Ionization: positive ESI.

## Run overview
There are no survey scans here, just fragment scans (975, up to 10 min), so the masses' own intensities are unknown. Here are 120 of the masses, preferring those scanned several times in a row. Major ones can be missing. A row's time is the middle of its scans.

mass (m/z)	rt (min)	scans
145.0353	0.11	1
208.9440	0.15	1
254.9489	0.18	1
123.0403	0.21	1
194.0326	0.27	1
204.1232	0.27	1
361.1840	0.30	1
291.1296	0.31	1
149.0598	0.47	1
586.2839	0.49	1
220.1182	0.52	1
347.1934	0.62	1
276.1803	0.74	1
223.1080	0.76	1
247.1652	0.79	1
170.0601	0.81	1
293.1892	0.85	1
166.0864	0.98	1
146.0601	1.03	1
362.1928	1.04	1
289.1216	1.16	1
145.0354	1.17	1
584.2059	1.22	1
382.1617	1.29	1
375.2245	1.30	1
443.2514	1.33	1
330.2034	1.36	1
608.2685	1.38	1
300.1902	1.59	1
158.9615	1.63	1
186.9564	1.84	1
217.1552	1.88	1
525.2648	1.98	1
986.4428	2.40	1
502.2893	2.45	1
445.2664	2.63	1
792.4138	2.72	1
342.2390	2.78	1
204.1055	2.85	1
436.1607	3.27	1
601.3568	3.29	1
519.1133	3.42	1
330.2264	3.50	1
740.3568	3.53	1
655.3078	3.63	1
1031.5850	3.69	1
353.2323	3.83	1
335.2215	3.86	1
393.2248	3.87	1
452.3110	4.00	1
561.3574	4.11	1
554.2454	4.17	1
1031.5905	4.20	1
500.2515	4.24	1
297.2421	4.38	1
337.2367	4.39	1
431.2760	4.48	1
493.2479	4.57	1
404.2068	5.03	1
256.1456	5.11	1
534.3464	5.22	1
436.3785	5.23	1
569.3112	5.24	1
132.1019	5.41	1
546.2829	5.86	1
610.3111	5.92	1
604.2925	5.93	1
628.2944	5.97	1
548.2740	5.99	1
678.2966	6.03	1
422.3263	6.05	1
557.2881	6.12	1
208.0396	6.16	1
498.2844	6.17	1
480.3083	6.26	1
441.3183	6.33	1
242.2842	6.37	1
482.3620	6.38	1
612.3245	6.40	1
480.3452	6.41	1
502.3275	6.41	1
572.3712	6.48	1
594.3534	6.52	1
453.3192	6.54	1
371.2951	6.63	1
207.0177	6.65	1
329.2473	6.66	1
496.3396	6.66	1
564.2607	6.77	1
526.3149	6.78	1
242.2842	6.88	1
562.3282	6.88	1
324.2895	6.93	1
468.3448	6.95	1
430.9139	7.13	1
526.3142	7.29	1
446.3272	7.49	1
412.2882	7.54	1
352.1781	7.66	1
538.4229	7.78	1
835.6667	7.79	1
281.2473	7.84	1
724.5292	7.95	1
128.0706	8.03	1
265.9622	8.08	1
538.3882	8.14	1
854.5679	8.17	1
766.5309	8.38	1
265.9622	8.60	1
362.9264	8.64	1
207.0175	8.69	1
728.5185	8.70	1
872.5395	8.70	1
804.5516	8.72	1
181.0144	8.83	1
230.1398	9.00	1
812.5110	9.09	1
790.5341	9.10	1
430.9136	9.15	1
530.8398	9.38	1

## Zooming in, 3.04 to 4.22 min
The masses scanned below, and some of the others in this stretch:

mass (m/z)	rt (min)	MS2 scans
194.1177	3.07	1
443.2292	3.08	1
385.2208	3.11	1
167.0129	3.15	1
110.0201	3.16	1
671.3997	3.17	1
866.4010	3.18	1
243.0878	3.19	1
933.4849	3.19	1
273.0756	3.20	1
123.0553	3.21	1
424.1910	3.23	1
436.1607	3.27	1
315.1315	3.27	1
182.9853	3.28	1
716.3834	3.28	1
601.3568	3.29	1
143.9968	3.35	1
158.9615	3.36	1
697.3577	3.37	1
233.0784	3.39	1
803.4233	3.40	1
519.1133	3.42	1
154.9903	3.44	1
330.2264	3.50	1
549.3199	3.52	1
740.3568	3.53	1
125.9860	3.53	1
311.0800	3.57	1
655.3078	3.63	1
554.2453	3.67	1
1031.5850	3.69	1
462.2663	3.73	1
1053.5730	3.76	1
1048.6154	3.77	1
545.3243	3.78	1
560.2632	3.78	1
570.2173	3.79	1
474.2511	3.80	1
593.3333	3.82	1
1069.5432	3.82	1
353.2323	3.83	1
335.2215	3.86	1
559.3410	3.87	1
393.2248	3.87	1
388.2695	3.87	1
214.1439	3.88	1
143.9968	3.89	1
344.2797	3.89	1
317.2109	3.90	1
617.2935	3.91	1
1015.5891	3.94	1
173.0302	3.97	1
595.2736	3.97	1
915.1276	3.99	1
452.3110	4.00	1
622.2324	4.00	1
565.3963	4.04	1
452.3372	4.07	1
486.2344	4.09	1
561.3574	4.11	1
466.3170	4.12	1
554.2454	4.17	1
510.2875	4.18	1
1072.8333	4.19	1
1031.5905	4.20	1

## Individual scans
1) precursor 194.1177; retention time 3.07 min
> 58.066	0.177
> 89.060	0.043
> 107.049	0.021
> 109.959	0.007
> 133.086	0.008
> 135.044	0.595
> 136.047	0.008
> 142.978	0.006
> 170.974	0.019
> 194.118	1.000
[M]+ of C11H16NO2; best candidate, uncertain: (4-carboxyphenyl)methyl-trimethylazanium, C[N+](C)(C)Cc1ccc(C(=O)O)cc1.
Structure candidates for C11H16NO2 [M]+, most likely first:
- 58% (4-carboxyphenyl)methyl-trimethylazanium, C[N+](C)(C)Cc1ccc(C(=O)O)cc1
- 6% (3-carboxyphenyl)methyl-trimethylazanium, C[N+](C)(C)Cc1cccc(C(=O)O)c1
- 36% something else
Fragment ions:
- 58.066 C3H8N+
- 135.044 C8H7O2+
- 194.118 C11H16NO2+ precursor

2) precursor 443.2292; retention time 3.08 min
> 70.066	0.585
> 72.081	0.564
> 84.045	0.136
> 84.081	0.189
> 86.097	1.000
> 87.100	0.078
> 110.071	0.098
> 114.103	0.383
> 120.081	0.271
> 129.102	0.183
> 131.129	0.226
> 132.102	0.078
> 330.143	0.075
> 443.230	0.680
Ion C23H31N4O5+, likely [M+H]+ of C23H30N4O5; structure open. This scan alone may not settle the call.
Fragment ions:
- 70.066 C4H8N+
- 72.081 C4H10N+
- 84.045 C4H6NO+
- 84.081 C5H10N+
- 86.097 C5H12N+
- 110.071 C5H8N3+
- 114.103 C5H12N3+
- 120.081 C8H10N+
- 129.102 C6H13N2O+
- 131.129 C5H15N4+
- 132.102 C6H14NO2+
- 443.230 C23H31N4O5+ precursor

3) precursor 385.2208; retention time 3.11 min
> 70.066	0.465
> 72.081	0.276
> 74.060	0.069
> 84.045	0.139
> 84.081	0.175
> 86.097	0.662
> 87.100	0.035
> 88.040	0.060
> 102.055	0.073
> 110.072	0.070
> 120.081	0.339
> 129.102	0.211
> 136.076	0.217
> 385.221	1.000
Small ions: 136.076 C8H10NO+, 129.102 C6H13N2O+, 120.081 C8H10N+, 110.072 C5H8N3+, 102.055 C4H8NO2+, 88.040 C3H6NO2+, 86.097 C5H12N+, 84.081 C5H10N+, 84.045 C4H6NO+, 74.060 C3H8NO+, 72.081 C4H10N+, 70.066 C4H8N+. Formula candidates: C16H29N6O5+ 0.34. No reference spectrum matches.

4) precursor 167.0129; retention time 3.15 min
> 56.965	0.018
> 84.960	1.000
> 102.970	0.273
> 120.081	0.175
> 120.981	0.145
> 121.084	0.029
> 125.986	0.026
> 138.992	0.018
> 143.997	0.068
Probably not a sample metabolite as such: calcium adduct ion, CaC5H7N2O2+.

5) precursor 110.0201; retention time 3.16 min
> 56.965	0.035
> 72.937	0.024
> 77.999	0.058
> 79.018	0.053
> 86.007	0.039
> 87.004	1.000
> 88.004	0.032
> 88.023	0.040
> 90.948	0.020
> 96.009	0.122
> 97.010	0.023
Reads as inorganic or metal-containing ion. This scan alone may not settle the call.

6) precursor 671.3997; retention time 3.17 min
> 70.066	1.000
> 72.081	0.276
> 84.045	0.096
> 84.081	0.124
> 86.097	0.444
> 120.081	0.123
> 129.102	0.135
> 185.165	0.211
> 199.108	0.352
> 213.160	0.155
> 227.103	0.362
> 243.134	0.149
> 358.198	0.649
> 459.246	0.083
Ion C31H55N6O10+, likely [M+H]+ of C31H54N6O10; structure open.
Fragment ions:
- 70.066 C4H8N+
- 72.081 C4H10N+
- 84.045 C4H6NO+
- 84.081 C5H10N+
- 86.097 C5H12N+
- 120.081 C8H10N+
- 129.102 C6H13N2O+
- 185.165 C10H21N2O+
- 199.108 C9H15N2O3+
- 213.160 C11H21N2O2+
- 227.103 C10H15N2O4+
- 243.134 C11H19N2O4+
- 358.198 C16H28N3O6+
- 459.246 C20H35N4O8+

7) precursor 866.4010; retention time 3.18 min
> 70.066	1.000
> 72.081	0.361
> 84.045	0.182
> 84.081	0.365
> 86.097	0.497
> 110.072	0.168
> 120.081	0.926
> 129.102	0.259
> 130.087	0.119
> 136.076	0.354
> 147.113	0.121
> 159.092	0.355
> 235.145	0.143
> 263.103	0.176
Ion C41H56N9O12+, likely [M+H]+ of C41H55N9O12; structure open. Likely class: Polypeptides.
Structure candidates for C41H55N9O12 [M+H]+, most likely first:
- 12% CC(=O)NC(C)C(=O)NC(Cc1ccccc1)C(=O)NC(CC(=O)O)C(=O)NCC(=O)NC(C(=O)NC(Cc1c[nH]c2ccccc12)C(=O)NC(CCCCN)C(=O)O)C(C)O (in silico)
- 88% something else
Fragment ions:
- 70.066 C4H8N+
- 72.081 C4H10N+
- 84.045 C4H6NO+
- 84.081 C5H10N+
- 86.097 C5H12N+
- 110.072 C5H8N3+
- 120.081 C8H10N+
- 129.102 C6H13N2O+
- 130.087 C6H12NO2+
- 136.076 C8H10NO+
- 147.113 C6H15N2O2+
- 159.092 C10H11N2+
- 235.145 C13H19N2O2+
- 263.103 C13H15N2O4+

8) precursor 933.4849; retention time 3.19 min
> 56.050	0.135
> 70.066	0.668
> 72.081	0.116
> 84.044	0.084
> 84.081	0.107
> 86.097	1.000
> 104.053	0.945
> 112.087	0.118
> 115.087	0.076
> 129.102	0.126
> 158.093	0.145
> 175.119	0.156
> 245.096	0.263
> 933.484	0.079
Small ions: 158.093 C6H12N3O2+, 129.102 C6H13N2O+, 115.087 C5H11N2O+, 112.087 C5H10N3+, 86.097 C5H12N+, 84.081 C5H10N+, 84.044 C4H6NO+, 72.081 C4H10N+, 70.066 C4H8N+, 56.050 C3H6N+. No formula scored well. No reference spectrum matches.

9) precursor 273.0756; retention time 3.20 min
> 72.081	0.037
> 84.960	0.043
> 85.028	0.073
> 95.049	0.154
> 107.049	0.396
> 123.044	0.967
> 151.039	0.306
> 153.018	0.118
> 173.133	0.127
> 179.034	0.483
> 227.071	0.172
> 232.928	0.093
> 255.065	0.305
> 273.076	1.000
[M+H]+ of C15H12O5; best candidate, uncertain: BIDD:ER0071, O=C1c2c(O)cc(O)cc2OCC1c1ccc(O)cc1. Likely class: Isoflavonoids.
Structure candidates for C15H12O5 [M+H]+, most likely first:
- 51% BIDD:ER0071, O=C1c2c(O)cc(O)cc2OCC1c1ccc(O)cc1
- 18% 6-Hydroxydihydrodaidzein, O=C1c2cc(O)c(O)cc2OCC1c1ccc(O)cc1
- 5% 8-Hydroxydihydrodaidzein, O=C1c2ccc(O)c(O)c2OCC1c1ccc(O)cc1
- 4% 7,8-dihydroxy-3-(4-hydroxyphenyl)-3,4-dihydrochromen-2-one, O=C1Oc2c(ccc(O)c2O)CC1c1ccc(O)cc1
- 22% something else
Fragment ions:
- 85.028 C4H5O2+
- 95.049 C6H7O+
- 107.049 C7H7O+
- 123.044 C7H7O2+
- 151.039 C8H7O3+
- 153.018 C7H5O4+
- 179.034 C9H7O4+
- 227.071 C14H11O3+
- 255.065 C15H11O4+
- 273.076 C15H13O5+ precursor

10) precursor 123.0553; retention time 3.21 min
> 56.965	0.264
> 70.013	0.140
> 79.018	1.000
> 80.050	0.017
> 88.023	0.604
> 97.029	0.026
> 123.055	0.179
Ion C6H7N2O+, likely [M+H]+ of C6H6N2O; structure open.

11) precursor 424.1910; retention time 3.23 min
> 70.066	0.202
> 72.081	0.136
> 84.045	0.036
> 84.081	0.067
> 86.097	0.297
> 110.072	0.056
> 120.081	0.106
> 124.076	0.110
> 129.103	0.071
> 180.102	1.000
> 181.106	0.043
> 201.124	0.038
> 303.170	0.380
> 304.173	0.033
Small ions: 129.103 C6H13N2O+, 124.076 C7H10NO+, 120.081 C8H10N+, 110.072 C5H8N3+, 86.097 C5H12N+, 84.081 C5H10N+, 72.081 C4H10N+, 70.066 C4H8N+. Formula candidates: C20H30N3O5S+ 0.11. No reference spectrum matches.

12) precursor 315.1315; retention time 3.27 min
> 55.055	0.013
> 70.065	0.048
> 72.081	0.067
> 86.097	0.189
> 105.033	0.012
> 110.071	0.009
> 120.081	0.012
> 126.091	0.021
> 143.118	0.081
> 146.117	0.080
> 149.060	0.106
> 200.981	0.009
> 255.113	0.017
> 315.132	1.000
Small ions: 146.117 C7H16NO2+, 143.118 C7H15N2O+, 120.081 C8H10N+, 86.097 C5H12N+, 72.081 C4H10N+, 70.065 C4H8N+, 55.055 C4H7+. Formula candidates: C10H24N2O7P+ 0.19; C15H20N2NaO4+ 0.08. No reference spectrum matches.

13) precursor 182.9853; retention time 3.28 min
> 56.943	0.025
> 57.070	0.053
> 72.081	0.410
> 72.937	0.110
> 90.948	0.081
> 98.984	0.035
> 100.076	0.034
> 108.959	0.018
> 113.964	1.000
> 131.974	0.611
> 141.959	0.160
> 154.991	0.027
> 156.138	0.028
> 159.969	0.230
Probably not a sample metabolite as such: iron adduct ion, FeC5H7N2O2+.

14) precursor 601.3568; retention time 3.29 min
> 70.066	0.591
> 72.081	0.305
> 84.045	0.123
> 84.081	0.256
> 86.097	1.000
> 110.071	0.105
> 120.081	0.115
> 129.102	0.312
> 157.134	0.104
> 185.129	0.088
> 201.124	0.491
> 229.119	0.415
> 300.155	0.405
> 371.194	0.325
Ion C27H49N6O9+, likely [M+H]+ of C27H48N6O9; structure open. Likely class: Carboxylic acids and derivatives. This scan alone may not settle the call.
Fragment ions:
- 70.066 C4H8N+
- 72.081 C4H10N+
- 84.045 C4H6NO+
- 84.081 C5H10N+
- 86.097 C5H12N+
- 110.071 C5H8N3+
- 120.081 C8H10N+
- 129.102 C6H13N2O+
- 157.134 C8H17N2O+
- 185.129 C9H17N2O2+
- 201.124 C9H17N2O3+
- 229.119 C10H17N2O4+
- 300.155 C13H22N3O5+
- 371.194 C16H27N4O6+

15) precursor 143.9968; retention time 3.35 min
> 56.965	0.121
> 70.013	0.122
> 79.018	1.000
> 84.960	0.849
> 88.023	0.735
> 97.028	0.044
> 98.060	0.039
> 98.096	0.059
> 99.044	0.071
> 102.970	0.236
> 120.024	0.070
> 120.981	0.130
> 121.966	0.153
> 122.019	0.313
Small ions: 79.018 C5H3O+. No formula scored well. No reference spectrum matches.

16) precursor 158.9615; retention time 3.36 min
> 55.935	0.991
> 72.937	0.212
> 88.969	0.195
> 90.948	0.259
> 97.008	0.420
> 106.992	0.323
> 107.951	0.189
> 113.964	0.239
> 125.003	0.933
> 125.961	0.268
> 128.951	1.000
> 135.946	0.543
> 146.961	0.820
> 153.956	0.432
Reads as salt cluster ion.

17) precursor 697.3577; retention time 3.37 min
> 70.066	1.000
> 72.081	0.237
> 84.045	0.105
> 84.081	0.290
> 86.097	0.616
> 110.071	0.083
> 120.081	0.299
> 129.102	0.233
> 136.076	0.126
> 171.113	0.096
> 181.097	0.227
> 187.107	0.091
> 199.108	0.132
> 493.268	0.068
Ion C35H49N6O9+, likely [M+H]+ of C35H48N6O9; structure open. This scan alone may not settle the call.
Structure candidates for C35H48N6O9 [M+H]+, most likely first:
- 15% CCC(C)C(NC(=O)C(NC(=O)C1CCCN1C(=O)C(Cc1ccccc1)NC(=O)CN)C(C)O)C(=O)NC(Cc1ccc(O)cc1)C(=O)O (in silico)
- 85% something else
Fragment ions:
- 70.066 C4H8N+
- 72.081 C4H10N+
- 84.045 C4H6NO+
- 84.081 C5H10N+
- 86.097 C5H12N+
- 110.071 C5H8N3+
- 120.081 C8H10N+
- 129.102 C6H13N2O+
- 136.076 C8H10NO+
- 171.113 C8H15N2O2+
- 181.097 C9H13N2O2+
- 187.107 C8H15N2O3+
- 199.108 C9H15N2O3+

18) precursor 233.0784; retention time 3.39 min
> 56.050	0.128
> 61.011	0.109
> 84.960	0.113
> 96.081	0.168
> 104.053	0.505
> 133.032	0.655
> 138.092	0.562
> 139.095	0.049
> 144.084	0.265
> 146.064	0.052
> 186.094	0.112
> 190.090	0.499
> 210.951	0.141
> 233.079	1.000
Reads as inorganic or metal-containing ion. This scan alone may not settle the call.

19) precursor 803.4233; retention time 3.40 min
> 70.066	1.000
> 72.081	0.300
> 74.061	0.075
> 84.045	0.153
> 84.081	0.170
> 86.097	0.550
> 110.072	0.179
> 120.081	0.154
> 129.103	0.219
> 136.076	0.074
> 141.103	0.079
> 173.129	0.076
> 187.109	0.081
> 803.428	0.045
Small ions: 173.129 C8H17N2O2+, 141.103 C7H13N2O+, 136.076 C8H10NO+, 129.103 C6H13N2O+, 120.081 C8H10N+, 86.097 C5H12N+, 84.081 C5H10N+, 84.045 C4H6NO+, 74.061 C3H8NO+, 72.081 C4H10N+, 70.066 C4H8N+. No formula scored well. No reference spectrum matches.

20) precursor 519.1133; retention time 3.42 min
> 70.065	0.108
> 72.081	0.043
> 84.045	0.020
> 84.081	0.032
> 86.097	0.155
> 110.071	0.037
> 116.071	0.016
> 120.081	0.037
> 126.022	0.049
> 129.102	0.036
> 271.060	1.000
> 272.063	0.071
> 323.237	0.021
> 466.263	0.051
Small ions: 86.097 C5H12N+, 70.065 C4H8N+. No formula scored well. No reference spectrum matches.

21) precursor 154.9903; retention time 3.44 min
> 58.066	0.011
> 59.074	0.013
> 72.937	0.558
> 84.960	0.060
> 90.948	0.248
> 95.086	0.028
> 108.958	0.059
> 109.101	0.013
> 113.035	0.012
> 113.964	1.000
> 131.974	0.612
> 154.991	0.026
Reads as inorganic or metal-containing ion.

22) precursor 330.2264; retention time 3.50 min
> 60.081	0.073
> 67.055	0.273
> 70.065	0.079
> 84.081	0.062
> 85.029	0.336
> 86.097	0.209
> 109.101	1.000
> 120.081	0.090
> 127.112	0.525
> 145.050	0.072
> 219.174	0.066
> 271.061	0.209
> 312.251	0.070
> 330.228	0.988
Ion C17H32NO5+, likely [M+H]+ of C17H31NO5; structure open.
Fragment ions:
- 60.081 C3H10N+
- 67.055 C5H7+
- 70.065 C4H8N+
- 84.081 C5H10N+
- 85.029 C4H5O2+
- 86.097 C5H12N+
- 109.101 C8H13+
- 120.081 C8H10N+
- 127.112 C8H15O+
- 145.050 C6H9O4+
- 219.174 C15H23O+
- 330.228 C17H32NO5+ precursor

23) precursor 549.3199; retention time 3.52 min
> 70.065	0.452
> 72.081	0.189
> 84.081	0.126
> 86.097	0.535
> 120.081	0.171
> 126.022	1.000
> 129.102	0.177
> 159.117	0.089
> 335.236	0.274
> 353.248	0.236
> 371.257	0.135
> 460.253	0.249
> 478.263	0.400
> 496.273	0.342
Ion C26H49N2O8S+, likely [M+NH4]+ of C26H45NO8S; structure open. This scan alone may not settle the call.
Structure candidates for C26H45NO8S [M+NH4]+, most likely first:
- 11% CC(CC(O)C(=O)NCCS(=O)(=O)O)C1CC(O)C2C3C(O)CC4CC(O)CCC4(C)C3CCC12C
- 6% CC(CC(O)C(=O)NCCS(=O)(=O)O)C1CCC2C3C(O)C(O)C4CC(O)CCC4(C)C3CCC12C (in silico)
- 83% something else
Fragment ions:
- 70.065 C4H8N+
- 72.081 C4H10N+
- 84.081 C5H10N+
- 86.097 C5H12N+
- 120.081 C8H10N+
- 126.022 C2H8NO3S+
- 129.102 C6H13N2O+
- 159.117 C12H15+
- 371.257 C24H35O3+
- 460.253 C26H38NO4S+
- 478.263 C26H40NO5S+
- 496.273 C26H42NO6S+

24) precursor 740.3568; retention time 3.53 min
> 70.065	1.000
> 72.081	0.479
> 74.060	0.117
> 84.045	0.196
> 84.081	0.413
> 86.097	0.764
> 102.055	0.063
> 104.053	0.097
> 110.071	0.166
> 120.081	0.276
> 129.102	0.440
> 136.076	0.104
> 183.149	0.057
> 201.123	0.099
Ion formula probably C34H51N7NaO10+. This ion alone may not settle the call.
Fragment ions:
- 70.065 C4H8N+
- 72.081 C4H10N+
- 74.060 C3H8NO+
- 84.045 C4H6NO+
- 84.081 C5H10N+
- 86.097 C5H12N+
- 102.055 C4H8NO2+
- 110.071 C5H8N3+
- 120.081 C8H10N+
- 129.102 C6H13N2O+
- 136.076 C8H10NO+
- 183.149 C10H19N2O+
- 201.123 C9H17N2O3+

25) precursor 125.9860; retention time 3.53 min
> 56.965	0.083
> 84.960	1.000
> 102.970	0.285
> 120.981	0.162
Probably not a sample metabolite as such: calcium adduct ion, CaC3H4NO2+.

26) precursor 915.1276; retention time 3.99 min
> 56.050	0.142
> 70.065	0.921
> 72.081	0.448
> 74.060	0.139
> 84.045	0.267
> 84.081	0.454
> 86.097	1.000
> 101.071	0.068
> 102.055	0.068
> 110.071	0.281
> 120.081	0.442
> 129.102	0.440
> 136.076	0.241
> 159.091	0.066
Small ions: 159.091 C10H11N2+, 136.076 C8H10NO+, 129.102 C6H13N2O+, 120.081 C8H10N+, 110.071 C5H8N3+, 102.055 C4H8NO2+, 101.071 C4H9N2O+, 86.097 C5H12N+, 84.081 C5H10N+, 84.045 C4H6NO+, 74.060 C3H8NO+, 72.081 C4H10N+, 70.065 C4H8N+, 56.050 C3H6N+. No formula scored well. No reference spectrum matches.

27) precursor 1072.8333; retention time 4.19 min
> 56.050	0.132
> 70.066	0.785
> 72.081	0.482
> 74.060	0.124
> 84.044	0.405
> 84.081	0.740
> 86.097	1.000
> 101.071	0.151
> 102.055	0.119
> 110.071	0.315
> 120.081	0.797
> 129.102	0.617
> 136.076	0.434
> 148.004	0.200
Small ions: 136.076 C8H10NO+, 129.102 C6H13N2O+, 120.081 C8H10N+, 110.071 C5H8N3+, 102.055 C4H8NO2+, 101.071 C4H9N2O+, 86.097 C5H12N+, 84.081 C5H10N+, 84.044 C4H6NO+, 74.060 C3H8NO+, 72.081 C4H10N+, 70.066 C4H8N+, 56.050 C3H6N+. No formula scored well. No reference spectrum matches.

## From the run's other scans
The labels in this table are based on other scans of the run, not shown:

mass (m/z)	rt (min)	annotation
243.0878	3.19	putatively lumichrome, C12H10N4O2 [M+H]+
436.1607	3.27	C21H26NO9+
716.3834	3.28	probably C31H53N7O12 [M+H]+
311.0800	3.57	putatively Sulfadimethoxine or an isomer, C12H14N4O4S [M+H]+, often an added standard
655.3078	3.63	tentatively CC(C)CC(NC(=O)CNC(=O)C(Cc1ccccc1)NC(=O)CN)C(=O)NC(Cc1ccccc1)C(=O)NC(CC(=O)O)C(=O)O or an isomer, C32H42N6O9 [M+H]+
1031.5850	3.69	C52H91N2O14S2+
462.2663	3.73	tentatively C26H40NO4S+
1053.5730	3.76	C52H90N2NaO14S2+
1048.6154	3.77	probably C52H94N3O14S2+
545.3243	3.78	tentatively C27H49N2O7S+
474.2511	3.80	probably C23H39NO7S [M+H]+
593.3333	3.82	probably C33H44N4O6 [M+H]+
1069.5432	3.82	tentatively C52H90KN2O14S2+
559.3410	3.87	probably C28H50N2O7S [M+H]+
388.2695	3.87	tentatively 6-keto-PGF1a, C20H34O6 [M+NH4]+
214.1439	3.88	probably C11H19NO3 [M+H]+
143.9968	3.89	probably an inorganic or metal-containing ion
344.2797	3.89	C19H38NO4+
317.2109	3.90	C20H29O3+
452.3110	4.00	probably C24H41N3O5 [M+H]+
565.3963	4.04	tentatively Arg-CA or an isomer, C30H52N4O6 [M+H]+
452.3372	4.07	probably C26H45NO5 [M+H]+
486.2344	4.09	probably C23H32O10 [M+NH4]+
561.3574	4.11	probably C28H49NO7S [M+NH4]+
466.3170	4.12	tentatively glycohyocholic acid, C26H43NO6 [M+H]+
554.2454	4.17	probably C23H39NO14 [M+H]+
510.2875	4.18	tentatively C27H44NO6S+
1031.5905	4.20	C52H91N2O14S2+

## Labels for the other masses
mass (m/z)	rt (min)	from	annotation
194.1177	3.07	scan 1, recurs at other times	tentatively (4-carboxyphenyl)methyl-trimethylazanium, C11H16NO2 [M]+, usually a lab contaminant (perhaps background, or a peak's tail)
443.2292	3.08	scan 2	probably C23H30N4O5 [M+H]+
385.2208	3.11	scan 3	unknown
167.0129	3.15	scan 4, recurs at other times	probably a calcium adduct ion (perhaps background, or a peak's tail)
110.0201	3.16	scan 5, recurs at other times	probably an inorganic or metal-containing ion (perhaps background, or a peak's tail)
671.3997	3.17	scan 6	probably C31H54N6O10 [M+H]+
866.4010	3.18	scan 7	probably C41H55N9O12 [M+H]+
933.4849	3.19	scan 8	unknown
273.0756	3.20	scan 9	tentatively BIDD:ER0071, C15H12O5 [M+H]+
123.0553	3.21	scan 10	probably C6H6N2O [M+H]+
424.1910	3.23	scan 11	unknown
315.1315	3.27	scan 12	unknown
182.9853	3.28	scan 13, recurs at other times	probably an iron adduct ion (perhaps background, or a peak's tail)
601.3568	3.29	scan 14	probably C27H48N6O9 [M+H]+
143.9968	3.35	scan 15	unknown
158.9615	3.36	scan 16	probably a salt cluster ion
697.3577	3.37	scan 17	probably C35H48N6O9 [M+H]+
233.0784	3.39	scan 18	probably an inorganic or metal-containing ion
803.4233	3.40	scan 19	unknown
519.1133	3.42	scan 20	unknown
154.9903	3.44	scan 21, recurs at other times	probably an inorganic or metal-containing ion (perhaps background, or a peak's tail)
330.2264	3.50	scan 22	probably C17H31NO5 [M+H]+
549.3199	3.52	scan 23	probably C26H45NO8S [M+NH4]+
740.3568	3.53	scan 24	tentatively C34H51N7NaO10+
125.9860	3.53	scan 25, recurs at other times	probably a calcium adduct ion (perhaps background, or a peak's tail)
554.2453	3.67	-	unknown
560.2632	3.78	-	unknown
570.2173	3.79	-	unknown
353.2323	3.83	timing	probably [M+H-H2O]+ of the molecule that gives 388.2695 (tentatively 6-keto-PGF1a)
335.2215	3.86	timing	probably [M+H-2H2O]+ of the molecule that gives 388.2695 (tentatively 6-keto-PGF1a)
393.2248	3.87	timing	probably [M+Na]+ of the molecule that gives 388.2695 (tentatively 6-keto-PGF1a)
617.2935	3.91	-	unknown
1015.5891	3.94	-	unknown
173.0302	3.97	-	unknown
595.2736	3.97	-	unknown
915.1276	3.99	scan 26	unknown
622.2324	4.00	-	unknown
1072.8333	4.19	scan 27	unknown

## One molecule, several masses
- At 3.87 min, 4 masses probably come from one molecule, tentatively 6-keto-PGF1a (C20H34O6): 388.2695 [M+NH4]+, 393.2248 [M+Na]+, 353.2323 [M+H-H2O]+ and 335.2215 [M+H-2H2O]+.